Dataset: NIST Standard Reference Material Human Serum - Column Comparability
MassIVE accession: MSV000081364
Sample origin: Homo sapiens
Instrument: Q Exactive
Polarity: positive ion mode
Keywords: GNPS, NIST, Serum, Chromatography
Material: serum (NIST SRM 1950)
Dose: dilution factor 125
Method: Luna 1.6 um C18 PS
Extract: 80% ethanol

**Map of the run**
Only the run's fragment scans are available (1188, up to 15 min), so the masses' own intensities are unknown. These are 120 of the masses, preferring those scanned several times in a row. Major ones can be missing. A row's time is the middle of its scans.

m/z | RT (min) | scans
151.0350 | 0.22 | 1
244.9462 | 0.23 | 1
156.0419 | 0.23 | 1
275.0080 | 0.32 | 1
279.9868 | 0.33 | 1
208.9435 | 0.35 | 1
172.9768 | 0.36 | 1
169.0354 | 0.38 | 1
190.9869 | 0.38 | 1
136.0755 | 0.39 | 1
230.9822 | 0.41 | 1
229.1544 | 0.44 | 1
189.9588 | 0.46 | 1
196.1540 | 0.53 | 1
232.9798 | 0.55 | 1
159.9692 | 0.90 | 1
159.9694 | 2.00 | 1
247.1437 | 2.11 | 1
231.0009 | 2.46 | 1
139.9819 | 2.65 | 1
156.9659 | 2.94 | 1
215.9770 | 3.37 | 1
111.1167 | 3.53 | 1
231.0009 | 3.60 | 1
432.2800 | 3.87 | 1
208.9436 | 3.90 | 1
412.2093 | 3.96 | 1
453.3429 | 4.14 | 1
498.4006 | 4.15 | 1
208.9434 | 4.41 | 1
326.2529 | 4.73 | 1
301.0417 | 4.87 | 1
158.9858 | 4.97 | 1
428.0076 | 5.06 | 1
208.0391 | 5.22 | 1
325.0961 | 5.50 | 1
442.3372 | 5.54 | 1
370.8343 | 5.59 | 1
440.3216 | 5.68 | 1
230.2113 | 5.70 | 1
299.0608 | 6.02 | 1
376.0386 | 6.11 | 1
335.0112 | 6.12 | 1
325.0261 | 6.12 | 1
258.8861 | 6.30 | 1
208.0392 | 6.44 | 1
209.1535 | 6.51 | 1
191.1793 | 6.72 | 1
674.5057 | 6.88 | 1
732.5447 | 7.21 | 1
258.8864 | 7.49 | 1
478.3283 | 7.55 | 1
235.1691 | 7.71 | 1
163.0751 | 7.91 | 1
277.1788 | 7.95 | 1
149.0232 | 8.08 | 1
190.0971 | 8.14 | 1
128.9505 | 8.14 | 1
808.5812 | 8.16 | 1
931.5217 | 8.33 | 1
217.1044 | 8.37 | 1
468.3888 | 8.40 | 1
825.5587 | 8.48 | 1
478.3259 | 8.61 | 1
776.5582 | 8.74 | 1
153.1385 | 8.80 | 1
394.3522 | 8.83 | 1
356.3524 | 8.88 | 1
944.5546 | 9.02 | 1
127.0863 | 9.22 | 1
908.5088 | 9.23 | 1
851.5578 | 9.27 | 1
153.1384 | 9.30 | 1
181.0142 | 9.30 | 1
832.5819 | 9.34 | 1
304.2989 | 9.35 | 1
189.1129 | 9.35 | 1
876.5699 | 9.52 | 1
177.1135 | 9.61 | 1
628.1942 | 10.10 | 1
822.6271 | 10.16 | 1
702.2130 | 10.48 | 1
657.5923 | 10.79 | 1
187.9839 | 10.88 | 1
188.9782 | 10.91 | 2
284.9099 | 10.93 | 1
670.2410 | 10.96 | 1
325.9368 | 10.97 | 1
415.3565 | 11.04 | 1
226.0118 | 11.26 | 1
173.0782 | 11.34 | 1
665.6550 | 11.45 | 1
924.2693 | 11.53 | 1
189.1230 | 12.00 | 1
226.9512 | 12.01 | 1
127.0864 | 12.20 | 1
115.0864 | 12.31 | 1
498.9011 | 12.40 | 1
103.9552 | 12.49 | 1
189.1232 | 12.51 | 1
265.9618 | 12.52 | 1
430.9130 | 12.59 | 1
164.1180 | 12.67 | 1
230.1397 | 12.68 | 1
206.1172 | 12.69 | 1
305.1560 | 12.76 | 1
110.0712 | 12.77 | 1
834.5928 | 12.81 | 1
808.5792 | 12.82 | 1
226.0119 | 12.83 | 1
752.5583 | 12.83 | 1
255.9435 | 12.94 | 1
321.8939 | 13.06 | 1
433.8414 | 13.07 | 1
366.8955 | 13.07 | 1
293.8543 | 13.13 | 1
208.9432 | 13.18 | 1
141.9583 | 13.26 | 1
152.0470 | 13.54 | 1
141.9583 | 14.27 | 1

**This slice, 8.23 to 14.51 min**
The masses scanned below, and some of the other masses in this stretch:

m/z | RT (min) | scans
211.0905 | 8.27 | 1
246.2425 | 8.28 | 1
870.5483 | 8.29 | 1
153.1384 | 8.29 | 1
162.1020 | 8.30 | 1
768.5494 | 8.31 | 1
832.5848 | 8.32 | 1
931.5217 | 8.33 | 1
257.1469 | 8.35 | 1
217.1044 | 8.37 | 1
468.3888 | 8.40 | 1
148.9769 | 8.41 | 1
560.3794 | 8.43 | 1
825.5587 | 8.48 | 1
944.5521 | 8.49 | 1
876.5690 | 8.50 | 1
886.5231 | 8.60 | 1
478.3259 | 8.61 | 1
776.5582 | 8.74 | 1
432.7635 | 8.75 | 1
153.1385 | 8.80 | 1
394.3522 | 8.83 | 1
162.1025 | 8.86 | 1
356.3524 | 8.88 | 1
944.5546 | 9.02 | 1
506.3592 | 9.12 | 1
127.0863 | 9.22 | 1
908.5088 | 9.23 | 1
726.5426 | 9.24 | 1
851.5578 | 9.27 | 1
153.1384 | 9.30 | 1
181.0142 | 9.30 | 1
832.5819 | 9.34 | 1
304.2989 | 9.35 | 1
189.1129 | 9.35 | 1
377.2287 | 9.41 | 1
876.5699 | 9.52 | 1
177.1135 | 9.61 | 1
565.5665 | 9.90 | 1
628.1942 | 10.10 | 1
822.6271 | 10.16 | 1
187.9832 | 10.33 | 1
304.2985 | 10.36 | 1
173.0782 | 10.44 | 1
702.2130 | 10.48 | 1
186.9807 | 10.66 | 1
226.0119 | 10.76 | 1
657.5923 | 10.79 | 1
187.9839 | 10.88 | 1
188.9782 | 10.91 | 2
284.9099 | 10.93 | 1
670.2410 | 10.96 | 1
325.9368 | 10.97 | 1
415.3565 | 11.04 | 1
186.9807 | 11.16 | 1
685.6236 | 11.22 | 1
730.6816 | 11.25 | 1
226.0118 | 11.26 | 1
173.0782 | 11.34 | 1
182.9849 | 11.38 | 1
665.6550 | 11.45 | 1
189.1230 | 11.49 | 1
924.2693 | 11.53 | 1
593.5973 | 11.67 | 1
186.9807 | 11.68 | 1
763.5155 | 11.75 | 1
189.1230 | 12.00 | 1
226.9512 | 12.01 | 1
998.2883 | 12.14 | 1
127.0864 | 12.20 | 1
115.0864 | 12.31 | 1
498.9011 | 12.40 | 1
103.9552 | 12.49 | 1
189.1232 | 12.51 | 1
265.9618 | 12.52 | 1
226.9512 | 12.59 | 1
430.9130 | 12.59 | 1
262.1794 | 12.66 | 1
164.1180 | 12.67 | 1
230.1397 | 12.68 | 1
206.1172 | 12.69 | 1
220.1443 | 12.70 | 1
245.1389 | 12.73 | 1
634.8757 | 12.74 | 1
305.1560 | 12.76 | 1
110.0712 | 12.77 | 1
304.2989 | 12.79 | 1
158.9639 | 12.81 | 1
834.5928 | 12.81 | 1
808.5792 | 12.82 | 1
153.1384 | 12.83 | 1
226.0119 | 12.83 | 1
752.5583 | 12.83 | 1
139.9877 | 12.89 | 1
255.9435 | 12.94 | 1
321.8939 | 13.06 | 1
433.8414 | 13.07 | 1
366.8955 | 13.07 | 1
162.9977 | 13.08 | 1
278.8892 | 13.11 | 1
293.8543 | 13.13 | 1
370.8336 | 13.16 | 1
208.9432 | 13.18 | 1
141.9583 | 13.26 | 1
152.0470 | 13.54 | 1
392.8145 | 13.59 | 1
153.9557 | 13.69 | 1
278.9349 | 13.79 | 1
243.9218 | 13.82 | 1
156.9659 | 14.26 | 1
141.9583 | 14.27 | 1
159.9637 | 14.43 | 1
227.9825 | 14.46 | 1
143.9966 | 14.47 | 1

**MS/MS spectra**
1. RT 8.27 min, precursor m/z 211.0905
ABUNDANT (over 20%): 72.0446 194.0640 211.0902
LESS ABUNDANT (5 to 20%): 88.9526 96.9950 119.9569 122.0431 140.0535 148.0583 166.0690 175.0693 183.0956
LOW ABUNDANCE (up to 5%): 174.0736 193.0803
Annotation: Candidate ion formulas, none certain: C10H15N2OS+, score 0.55. Top candidate: [M+H]+ of C10H14N2OS. Under C10H15N2OS+: fragment formulas: 194.0640 C10H12NOS+, 183.0956 C9H15N2S+, 166.0690 C9H12NS+, 140.0535 C7H10NS+, 72.0446 C3H6NO+. Neutral losses: NH3 to 194.0640, CH3NO to 166.0690.

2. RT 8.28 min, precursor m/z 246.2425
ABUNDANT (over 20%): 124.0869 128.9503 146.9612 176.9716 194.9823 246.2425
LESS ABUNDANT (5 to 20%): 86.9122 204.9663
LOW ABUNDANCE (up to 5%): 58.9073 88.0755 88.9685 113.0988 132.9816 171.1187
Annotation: Best ion formula, uncertain: C14H32NO2+. This scan alone may not settle the call.

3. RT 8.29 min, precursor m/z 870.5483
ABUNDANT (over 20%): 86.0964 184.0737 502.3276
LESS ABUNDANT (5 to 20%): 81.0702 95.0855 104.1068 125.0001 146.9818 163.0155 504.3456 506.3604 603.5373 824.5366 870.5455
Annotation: Not annotated.

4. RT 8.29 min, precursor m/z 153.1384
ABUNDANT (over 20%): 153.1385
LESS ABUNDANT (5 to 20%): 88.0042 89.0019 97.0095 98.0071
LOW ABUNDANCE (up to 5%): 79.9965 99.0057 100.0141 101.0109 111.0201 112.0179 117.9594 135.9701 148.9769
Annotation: Best ion formula, uncertain: C9H17N2+. Another ion of the same compound would help confirm this.

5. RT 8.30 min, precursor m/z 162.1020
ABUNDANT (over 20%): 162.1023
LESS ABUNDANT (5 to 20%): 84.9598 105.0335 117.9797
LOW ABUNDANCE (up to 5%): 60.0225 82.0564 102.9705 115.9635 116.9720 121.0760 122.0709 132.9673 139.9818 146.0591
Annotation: The ion is C9H12N3+. This scan alone may not settle the call.

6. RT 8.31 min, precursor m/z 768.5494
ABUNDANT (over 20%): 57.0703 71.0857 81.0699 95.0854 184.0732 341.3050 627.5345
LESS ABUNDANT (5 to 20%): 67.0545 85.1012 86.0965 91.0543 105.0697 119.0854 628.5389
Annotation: Best ion formula, uncertain: C43H79NO8P+. (p = 0.74). Likely class: Glycerophospholipids.
Peak formulas, by exact mass:
- 57.0703 C4H9+
- 67.0545 C5H7+
- 71.0857 C5H11+
- 81.0699 C6H9+
- 85.1012 C6H13+
- 86.0965 C5H12N+
- 91.0543 C7H7+
- 95.0854 C7H11+
- 105.0697 C8H9+
- 119.0854 C9H11+
- 184.0732 C5H15NO4P+
- 341.3050 C21H41O3+
- 627.5345 C41H71O4+

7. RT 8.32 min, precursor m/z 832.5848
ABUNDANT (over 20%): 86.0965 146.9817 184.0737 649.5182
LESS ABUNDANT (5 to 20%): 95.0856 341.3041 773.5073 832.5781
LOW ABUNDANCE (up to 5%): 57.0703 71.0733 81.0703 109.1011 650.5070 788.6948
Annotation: Ion C46H84NNaO8P+, likely [M+Na]+ of C46H84NO8P; structure open. (p = 0.83). Likely class: Glycerophospholipids.
Peak formulas, by exact mass:
- 57.0703 C4H9+
- 81.0703 C6H9+
- 86.0965 C5H12N+
- 95.0856 C7H11+
- 146.9817 C2H5NaO4P+
- 341.3041 C21H41O3+
- 773.5073 C43H75NaO8P+ (loss of C3H9N)
- 832.5781 C46H84NNaO8P+ precursor

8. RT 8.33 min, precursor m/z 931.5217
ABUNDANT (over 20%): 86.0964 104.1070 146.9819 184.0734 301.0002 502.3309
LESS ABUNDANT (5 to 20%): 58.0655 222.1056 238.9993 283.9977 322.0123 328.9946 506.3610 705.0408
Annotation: No annotation.

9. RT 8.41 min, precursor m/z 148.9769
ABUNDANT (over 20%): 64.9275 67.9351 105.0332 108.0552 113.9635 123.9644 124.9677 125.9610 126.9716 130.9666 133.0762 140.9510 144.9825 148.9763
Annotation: Likely inorganic or metal-containing ion. (p = 0.80)

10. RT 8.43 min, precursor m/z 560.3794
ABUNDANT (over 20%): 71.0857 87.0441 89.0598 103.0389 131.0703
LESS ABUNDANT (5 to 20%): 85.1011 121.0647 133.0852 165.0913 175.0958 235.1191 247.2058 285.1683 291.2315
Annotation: [M+NH4]+ of C29H50O9; a weak lead is CCCCCCCCCc1ccc(OCCOCCOCCOCCOCCOCCOCC(=O)O)cc1 or something close to it. (p = 0.52).
Possible structures for C29H50O9 [M+NH4]+ (probability):
- CCCCCCCCCc1ccc(OCCOCCOCCOCCOCCOCCOCC(=O)O)cc1 36%
- CCC(C)CCC(CC)c1ccc(OCCOCCOCCOCCOCCOCCOCC(=O)O)cc1 8%
- other 56%
Peak formulas, by exact mass:
- 71.0857 C5H11+
- 85.1011 C6H13+
- 87.0441 C4H7O2+
- 89.0598 C4H9O2+
- 103.0389 C4H7O3+
- 121.0647 C8H9O+
- 131.0703 C6H11O3+
- 133.0852 C6H13O3+
- 165.0913 C10H13O2+
- 175.0958 C8H15O4+
- 247.2058 C17H27O+
- 285.1683 C15H25O5+
- 291.2315 C19H31O2+

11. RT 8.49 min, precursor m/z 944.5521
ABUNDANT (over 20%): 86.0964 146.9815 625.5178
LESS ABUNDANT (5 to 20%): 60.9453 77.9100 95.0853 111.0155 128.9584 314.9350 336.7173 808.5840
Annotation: Unknown.

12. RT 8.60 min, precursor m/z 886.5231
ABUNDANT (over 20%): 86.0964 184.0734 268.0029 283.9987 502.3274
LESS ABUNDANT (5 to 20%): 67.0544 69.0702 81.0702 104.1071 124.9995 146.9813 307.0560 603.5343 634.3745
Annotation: Not annotated.

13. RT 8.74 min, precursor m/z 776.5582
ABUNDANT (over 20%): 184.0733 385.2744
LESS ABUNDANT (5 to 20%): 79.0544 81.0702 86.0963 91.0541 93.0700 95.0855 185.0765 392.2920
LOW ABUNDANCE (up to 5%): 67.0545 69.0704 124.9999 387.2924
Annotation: Best ion formula, uncertain: C45H79NO7P+. (p = 0.85). Likely class: Glycerophospholipids.
Peak formulas, by exact mass:
- 67.0545 C5H7+
- 79.0544 C6H7+
- 81.0702 C6H9+
- 86.0963 C5H12N+
- 91.0541 C7H7+
- 93.0700 C7H9+
- 95.0855 C7H11+
- 184.0733 C5H15NO4P+
- 385.2744 C25H37O3+
- 392.2920 C20H43NO4P+

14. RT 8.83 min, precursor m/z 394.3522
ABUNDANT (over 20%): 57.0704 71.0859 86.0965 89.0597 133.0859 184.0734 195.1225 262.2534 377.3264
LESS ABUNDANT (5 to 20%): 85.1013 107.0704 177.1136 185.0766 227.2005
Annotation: Neutral losses: NH3 to 377.3264.

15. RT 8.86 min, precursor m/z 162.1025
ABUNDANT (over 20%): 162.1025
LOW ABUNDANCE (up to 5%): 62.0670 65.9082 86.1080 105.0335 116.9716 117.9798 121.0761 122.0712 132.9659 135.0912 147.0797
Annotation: The ion is C9H12N3+. This scan alone may not settle the call.

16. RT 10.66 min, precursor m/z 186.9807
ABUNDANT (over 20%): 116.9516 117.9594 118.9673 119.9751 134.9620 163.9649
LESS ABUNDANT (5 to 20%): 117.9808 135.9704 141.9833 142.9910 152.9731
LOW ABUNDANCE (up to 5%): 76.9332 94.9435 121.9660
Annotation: Likely inorganic or metal-containing ion. (p = 0.80)

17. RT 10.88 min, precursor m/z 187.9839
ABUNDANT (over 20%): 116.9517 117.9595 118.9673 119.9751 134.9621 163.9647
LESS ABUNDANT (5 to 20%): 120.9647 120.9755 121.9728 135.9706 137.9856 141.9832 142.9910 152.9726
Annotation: Likely inorganic or metal-containing ion. (p = 0.80)

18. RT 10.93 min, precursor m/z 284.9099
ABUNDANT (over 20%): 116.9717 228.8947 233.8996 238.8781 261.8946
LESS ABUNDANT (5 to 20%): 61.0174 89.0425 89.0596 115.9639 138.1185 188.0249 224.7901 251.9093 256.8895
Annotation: Likely inorganic or metal-containing ion. (p = 0.80)

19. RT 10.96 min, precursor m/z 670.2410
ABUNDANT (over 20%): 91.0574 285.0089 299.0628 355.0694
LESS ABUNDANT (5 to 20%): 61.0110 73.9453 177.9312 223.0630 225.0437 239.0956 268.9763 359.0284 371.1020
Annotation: Likely siloxane background ion. (p = 0.95)

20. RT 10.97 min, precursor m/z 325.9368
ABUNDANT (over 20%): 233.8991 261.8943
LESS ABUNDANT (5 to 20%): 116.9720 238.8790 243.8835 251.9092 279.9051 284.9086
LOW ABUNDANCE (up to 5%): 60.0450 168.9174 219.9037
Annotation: Likely inorganic or metal-containing ion. (p = 0.80)

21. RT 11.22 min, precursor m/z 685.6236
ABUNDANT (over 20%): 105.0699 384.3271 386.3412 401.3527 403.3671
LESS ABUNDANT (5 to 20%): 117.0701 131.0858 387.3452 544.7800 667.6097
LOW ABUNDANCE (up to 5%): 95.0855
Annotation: Ion C44H81N2O3+, likely [M+H]+ of C44H80N2O3; structure open. (p = 0.83). Likely class: Fatty Acyls.
Peak formulas, by exact mass:
- 95.0855 C7H11+
- 105.0699 C8H9+
- 117.0701 C9H9+
- 131.0858 C10H11+
- 384.3271 C26H42NO+
- 386.3412 C26H44NO+
- 401.3527 C26H45N2O+
- 403.3671 C26H47N2O+
- 667.6097 C44H79N2O2+ (loss of H2O)

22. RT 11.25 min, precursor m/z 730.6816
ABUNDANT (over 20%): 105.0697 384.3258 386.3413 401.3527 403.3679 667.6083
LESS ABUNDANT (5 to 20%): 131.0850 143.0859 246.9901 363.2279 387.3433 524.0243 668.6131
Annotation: Candidate ion formulas, none certain: C46H88N3O3+, score 0.43.

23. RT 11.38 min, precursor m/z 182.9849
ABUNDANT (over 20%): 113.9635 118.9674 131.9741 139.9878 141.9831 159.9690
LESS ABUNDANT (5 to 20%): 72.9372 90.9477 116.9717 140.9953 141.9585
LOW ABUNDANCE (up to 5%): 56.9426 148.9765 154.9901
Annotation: Likely inorganic or metal-containing ion. (p = 0.80)

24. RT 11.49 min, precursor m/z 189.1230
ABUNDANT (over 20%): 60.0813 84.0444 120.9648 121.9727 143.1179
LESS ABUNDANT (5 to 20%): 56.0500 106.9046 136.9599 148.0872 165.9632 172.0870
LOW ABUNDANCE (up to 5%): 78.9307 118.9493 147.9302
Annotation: Best ion formula, uncertain: C8H17N2O3+. The call may need more than this one scan. (p = 0.76).
Possible structures for C8H16N2O3 [M+H]+ (probability):
- CC(C)NC(=O)CCC(N)C(=O)O 18%
- 2-amino-5-oxo-5-(propylamino)pentanoic acid, CCCNC(=O)CCC(N)C(=O)O 9%
- DIBOA tetrahexose, C[N+](C)(C)C(CCC(N)=O)C(=O)[O-] 4%
- other 69%
Peak formulas, by exact mass:
- 56.0500 C3H6N+
- 60.0813 C3H10N+
- 84.0444 C4H6NO+
- 143.1179 C7H15N2O+ (loss of CH2O2)

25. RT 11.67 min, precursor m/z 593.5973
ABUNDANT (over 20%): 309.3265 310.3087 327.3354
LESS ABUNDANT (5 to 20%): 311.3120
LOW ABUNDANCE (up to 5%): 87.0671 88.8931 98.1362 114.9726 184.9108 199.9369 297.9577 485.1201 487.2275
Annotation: [M+H]+ of C38H76N2O2; a weak lead is CCCCCCCCCCCCCCCCCC(=O)NCCNC(=O)CCCCCCCCCCCCCCCCC or something close to it. (p = 0.52). Likely class: Fatty Acyls.
Possible structures for C38H76N2O2 [M+H]+ (probability):
- CCCCCCCCCCCCCCCCCC(=O)NCCNC(=O)CCCCCCCCCCCCCCCCC 43%
- other 57%
Peak formulas, by exact mass:
- 309.3265 C20H41N2+
- 310.3087 C20H40NO+
- 327.3354 C20H43N2O+

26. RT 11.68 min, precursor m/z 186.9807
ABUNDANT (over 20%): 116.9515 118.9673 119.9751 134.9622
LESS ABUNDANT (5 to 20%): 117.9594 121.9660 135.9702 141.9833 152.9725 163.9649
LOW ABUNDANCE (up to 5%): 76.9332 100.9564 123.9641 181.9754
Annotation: Likely inorganic or metal-containing ion. (p = 0.80)

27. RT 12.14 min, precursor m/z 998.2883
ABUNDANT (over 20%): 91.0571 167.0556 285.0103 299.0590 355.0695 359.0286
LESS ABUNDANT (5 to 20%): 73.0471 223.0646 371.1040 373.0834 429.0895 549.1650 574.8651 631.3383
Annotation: Likely siloxane background ion. (p = 0.95)

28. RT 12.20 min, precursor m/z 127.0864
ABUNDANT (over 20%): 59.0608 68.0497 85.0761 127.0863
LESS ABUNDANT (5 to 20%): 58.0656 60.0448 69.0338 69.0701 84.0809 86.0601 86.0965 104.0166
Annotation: Ion C6H11N2O+, likely [M+H]+ of C6H10N2O; structure open. (p = 0.88).
Possible structures for C6H10N2O [M+H]+ (probability):
- 2,4-dimethyl-4,5-dihydro-1H-pyrimidin-6-one, CC1=NC(C)CC(=O)N1 45%
- 2-methyl-1,4,5,6-tetrahydro-1,3-diazepin-7-one, CC1=NCCCC(=O)N1 6%
- other 49%
Peak formulas, by exact mass:
- 58.0656 C3H8N+ (loss of C3H3NO)
- 59.0608 C2H7N2+ (loss of C4H4O)
- 60.0448 C2H6NO+ (loss of C4H5N)
- 68.0497 C4H6N+ (loss of C2H5NO)
- 69.0338 C4H5O+ (loss of C2H6N2)
- 69.0701 C5H9+ (loss of CH2N2O)
- 84.0809 C5H10N+ (loss of HNCO)
- 85.0761 C4H9N2+ (loss of C2H2O)
- 86.0601 C4H8NO+ (loss of C2H3N)
- 127.0863 C6H11N2O+ precursor

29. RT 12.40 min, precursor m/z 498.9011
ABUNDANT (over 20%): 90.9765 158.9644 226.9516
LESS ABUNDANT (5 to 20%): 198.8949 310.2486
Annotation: Likely salt cluster ion. (p = 0.96)

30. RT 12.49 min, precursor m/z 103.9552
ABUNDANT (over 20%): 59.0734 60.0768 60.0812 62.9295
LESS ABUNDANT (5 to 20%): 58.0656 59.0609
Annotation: No annotation.

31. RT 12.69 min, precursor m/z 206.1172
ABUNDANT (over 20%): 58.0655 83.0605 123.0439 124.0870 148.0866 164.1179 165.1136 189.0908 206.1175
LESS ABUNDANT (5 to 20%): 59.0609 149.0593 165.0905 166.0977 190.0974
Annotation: The ion is C12H16NO2+. This scan alone may not settle the call.

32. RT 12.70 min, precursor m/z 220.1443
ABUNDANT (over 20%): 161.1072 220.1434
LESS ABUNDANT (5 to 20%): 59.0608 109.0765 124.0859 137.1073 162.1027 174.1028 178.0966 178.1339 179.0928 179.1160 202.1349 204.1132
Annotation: Best ion formula, uncertain: C12H18N3O+. (p = 0.80).
Peak formulas, by exact mass:
- 59.0608 C2H7N2+
- 109.0765 C6H9N2+
- 124.0859 C6H10N3+ (loss of C6H8O)
- 137.1073 C8H13N2+ (loss of C4H5NO)
- 161.1072 C10H13N2+ (loss of C2H5NO)
- 162.1027 C9H12N3+ (loss of C3H6O)
- 174.1028 C10H12N3+ (loss of C2H6O)
- 178.0966 C9H12N3O+ (loss of C3H6)
- 178.1339 C10H16N3+ (loss of C2H2O)
- 204.1132 C11H14N3O+ (loss of CH4)
- 220.1434 C12H18N3O+ precursor

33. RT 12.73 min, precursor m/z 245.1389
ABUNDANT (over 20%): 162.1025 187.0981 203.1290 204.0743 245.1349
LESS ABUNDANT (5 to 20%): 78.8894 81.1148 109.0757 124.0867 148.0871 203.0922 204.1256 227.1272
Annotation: Candidate ion formulas, none certain: C13H17N4O+, score 0.84. Top candidate: [M+H]+ of C13H16N4O. Under C13H17N4O+: fragments: 203.1290 C11H15N4+, 203.0922 C10H11N4O+, 187.0981 C10H11N4+, 162.1025 C9H12N3+, 148.0871 C8H10N3+, 124.0867 C6H10N3+, 109.0757 C6H9N2+. Neutral losses: C2H2O to 203.1290, C3H6 to 203.0922.

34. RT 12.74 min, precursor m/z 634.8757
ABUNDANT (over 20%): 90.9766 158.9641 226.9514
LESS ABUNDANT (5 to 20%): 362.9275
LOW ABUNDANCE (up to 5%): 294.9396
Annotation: Likely salt cluster ion. (p = 0.80)

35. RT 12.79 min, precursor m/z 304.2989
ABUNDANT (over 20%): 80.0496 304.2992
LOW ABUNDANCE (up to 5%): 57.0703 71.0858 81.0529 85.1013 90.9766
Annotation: Likely Cetylpyridinium, CCCCCCCCCCCCCCCC[n+]1ccccc1 or a close isomer (C21H38N, [M]+). (p = 0.85). Likely class: Pyridines and derivatives.
Possible structures for C21H38N [M]+ (probability):
- Cetylpyridinium, CCCCCCCCCCCCCCCC[n+]1ccccc1 47%
- other 53%
Peak formulas, by exact mass:
- 57.0703 C4H9+
- 71.0858 C5H11+
- 80.0496 C5H6N+
- 304.2992 C21H38N+ precursor

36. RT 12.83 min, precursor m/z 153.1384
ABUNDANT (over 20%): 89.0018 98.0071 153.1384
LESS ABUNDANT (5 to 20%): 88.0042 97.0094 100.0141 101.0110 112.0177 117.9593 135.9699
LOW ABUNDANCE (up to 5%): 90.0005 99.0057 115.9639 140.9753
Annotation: The ion is C9H17N2+. This scan alone may not settle the call. Much of the strong signal is not assigned to this ion.

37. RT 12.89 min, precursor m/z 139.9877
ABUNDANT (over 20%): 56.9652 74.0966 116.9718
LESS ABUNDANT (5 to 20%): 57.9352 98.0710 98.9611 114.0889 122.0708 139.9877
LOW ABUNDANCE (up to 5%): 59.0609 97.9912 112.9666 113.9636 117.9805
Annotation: Likely inorganic or metal-containing ion. (p = 0.80)

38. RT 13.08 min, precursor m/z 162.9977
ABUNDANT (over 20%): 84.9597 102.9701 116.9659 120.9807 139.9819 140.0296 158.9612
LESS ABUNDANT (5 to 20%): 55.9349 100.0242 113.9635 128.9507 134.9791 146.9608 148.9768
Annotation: Likely inorganic or metal-containing ion. (p = 0.80)

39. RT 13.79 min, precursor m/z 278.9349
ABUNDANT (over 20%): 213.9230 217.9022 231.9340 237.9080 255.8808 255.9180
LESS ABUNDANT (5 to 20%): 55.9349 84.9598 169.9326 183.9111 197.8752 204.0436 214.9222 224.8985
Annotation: Likely inorganic or metal-containing ion. (p = 0.80)

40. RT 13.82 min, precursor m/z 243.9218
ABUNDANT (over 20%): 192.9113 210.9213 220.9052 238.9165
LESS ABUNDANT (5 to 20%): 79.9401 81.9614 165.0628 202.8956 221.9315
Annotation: Likely inorganic or metal-containing ion. (p = 0.80)

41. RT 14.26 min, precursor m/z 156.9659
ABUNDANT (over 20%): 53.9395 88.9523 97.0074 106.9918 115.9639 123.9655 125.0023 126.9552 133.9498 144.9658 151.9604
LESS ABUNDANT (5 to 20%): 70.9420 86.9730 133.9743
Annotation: Likely inorganic or metal-containing ion. (p = 0.80)

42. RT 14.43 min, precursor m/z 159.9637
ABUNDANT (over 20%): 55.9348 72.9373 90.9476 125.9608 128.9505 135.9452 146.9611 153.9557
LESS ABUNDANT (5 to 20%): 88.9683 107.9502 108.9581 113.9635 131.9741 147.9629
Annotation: Likely inorganic or metal-containing ion. (p = 0.80)

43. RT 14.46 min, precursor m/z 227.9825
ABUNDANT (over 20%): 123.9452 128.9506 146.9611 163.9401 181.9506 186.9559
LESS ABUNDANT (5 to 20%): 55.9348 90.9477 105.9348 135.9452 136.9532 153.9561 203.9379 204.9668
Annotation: Likely inorganic or metal-containing ion. (p = 0.80)

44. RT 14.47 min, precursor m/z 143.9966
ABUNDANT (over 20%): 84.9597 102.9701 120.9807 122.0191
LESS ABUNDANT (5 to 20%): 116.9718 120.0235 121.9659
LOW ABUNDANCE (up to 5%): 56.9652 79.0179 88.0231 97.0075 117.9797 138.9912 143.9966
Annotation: Likely inorganic or metal-containing ion. (p = 0.80)

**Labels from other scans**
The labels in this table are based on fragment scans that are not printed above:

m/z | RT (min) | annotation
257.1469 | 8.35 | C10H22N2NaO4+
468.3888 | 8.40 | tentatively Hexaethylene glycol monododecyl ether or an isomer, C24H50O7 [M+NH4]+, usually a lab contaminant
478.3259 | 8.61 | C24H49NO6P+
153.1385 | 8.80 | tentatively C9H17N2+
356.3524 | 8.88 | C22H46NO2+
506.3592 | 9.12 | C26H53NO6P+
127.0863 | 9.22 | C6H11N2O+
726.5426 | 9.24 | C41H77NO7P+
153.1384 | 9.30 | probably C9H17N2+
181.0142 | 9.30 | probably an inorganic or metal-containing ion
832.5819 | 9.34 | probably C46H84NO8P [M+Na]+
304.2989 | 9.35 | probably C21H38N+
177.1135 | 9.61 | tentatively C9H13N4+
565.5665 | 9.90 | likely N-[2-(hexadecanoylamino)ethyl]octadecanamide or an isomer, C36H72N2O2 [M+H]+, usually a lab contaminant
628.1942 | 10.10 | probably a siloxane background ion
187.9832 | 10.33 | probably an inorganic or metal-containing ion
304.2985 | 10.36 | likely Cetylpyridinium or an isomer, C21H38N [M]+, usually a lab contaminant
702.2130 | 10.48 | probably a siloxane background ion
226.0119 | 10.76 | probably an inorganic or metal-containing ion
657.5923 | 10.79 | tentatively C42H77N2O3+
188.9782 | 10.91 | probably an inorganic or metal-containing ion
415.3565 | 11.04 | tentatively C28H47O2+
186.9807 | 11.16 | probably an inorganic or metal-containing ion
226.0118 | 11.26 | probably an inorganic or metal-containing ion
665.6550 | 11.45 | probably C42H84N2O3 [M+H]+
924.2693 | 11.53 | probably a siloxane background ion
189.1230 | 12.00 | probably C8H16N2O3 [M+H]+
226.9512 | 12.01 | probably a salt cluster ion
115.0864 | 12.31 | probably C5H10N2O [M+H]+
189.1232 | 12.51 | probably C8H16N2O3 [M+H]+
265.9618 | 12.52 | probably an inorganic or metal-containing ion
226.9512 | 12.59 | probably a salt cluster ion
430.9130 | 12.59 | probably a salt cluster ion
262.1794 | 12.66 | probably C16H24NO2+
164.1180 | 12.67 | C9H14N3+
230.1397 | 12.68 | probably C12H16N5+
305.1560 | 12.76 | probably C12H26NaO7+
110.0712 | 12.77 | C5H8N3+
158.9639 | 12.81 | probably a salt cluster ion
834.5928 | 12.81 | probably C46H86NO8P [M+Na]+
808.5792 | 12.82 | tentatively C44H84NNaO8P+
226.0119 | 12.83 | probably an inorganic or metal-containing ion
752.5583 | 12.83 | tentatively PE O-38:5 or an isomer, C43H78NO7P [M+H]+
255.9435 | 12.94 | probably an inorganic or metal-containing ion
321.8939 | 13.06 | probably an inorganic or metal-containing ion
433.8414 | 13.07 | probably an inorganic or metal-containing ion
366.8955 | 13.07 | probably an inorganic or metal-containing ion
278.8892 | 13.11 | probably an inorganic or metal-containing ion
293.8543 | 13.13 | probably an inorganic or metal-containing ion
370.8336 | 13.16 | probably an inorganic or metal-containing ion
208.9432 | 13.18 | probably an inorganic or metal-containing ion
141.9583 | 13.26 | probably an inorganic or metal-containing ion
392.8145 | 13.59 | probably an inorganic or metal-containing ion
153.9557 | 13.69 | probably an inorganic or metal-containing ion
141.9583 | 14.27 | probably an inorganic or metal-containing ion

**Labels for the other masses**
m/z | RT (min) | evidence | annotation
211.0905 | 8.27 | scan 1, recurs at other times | unlabelled (perhaps background, or a peak's tail)
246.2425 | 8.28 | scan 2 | tentatively C14H32NO2+
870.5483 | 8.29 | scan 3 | unlabelled
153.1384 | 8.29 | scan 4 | tentatively C9H17N2+
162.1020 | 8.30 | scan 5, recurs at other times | probably C9H12N3+ (perhaps background, or a peak's tail)
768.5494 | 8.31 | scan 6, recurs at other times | tentatively C43H79NO8P+ (perhaps background, or a peak's tail)
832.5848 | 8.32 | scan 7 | probably C46H84NO8P [M+Na]+
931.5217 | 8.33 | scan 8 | unlabelled
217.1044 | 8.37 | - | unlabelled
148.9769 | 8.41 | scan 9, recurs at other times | probably an inorganic or metal-containing ion (perhaps background, or a peak's tail)
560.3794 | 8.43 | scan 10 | tentatively CCCCCCCCCc1ccc(OCCOCCOCCOCCOCCOCCOCC(=O)O)cc1 or an isomer, C29H50O9 [M+NH4]+, usually a lab contaminant
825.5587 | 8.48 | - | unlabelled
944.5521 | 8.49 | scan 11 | unlabelled
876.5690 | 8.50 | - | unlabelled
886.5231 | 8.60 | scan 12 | unlabelled
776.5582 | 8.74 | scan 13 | tentatively C45H79NO7P+
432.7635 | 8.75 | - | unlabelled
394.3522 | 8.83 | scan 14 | unlabelled
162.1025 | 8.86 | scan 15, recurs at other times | probably C9H12N3+ (perhaps background, or a peak's tail)
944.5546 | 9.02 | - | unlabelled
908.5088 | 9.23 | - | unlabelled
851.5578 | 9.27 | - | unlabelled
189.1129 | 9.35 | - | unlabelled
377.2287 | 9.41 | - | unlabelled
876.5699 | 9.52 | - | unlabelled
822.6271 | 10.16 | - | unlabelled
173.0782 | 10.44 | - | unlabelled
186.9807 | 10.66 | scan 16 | probably an inorganic or metal-containing ion
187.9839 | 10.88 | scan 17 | probably an inorganic or metal-containing ion
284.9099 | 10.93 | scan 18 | probably an inorganic or metal-containing ion
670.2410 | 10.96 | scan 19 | probably a siloxane background ion
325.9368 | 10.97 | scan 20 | probably an inorganic or metal-containing ion
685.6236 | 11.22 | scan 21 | probably C44H80N2O3 [M+H]+
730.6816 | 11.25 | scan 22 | unlabelled
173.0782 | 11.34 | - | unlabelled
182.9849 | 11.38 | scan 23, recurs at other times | probably an inorganic or metal-containing ion (perhaps background, or a peak's tail)
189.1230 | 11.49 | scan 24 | tentatively C8H17N2O3+
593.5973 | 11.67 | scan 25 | tentatively CCCCCCCCCCCCCCCCCC(=O)NCCNC(=O)CCCCCCCCCCCCCCCCC or an isomer, C38H76N2O2 [M+H]+, usually a lab contaminant
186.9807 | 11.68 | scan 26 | probably an inorganic or metal-containing ion
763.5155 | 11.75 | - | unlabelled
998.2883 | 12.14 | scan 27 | probably a siloxane background ion
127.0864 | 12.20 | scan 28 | probably C6H10N2O [M+H]+
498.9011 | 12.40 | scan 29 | probably a salt cluster ion
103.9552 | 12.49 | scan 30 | unlabelled
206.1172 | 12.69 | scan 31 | probably C12H16NO2+
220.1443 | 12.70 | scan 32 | tentatively C12H18N3O+
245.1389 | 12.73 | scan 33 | unlabelled
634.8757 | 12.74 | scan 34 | probably a salt cluster ion
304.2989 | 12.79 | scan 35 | likely Cetylpyridinium or an isomer, C21H38N [M]+, usually a lab contaminant
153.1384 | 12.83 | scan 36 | probably C9H17N2+ (the spectrum may be mixed)
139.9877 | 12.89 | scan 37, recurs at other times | probably an inorganic or metal-containing ion (perhaps background, or a peak's tail)
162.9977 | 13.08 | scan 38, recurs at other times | probably an inorganic or metal-containing ion (perhaps background, or a peak's tail)
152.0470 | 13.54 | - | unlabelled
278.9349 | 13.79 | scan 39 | probably an inorganic or metal-containing ion
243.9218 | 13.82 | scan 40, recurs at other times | probably an inorganic or metal-containing ion (perhaps background, or a peak's tail)
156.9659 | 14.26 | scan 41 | probably an inorganic or metal-containing ion
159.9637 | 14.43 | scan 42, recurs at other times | probably an inorganic or metal-containing ion (perhaps background, or a peak's tail)
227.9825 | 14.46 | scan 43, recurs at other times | probably an inorganic or metal-containing ion (perhaps background, or a peak's tail)
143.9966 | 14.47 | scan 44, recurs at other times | probably an inorganic or metal-containing ion (perhaps background, or a peak's tail)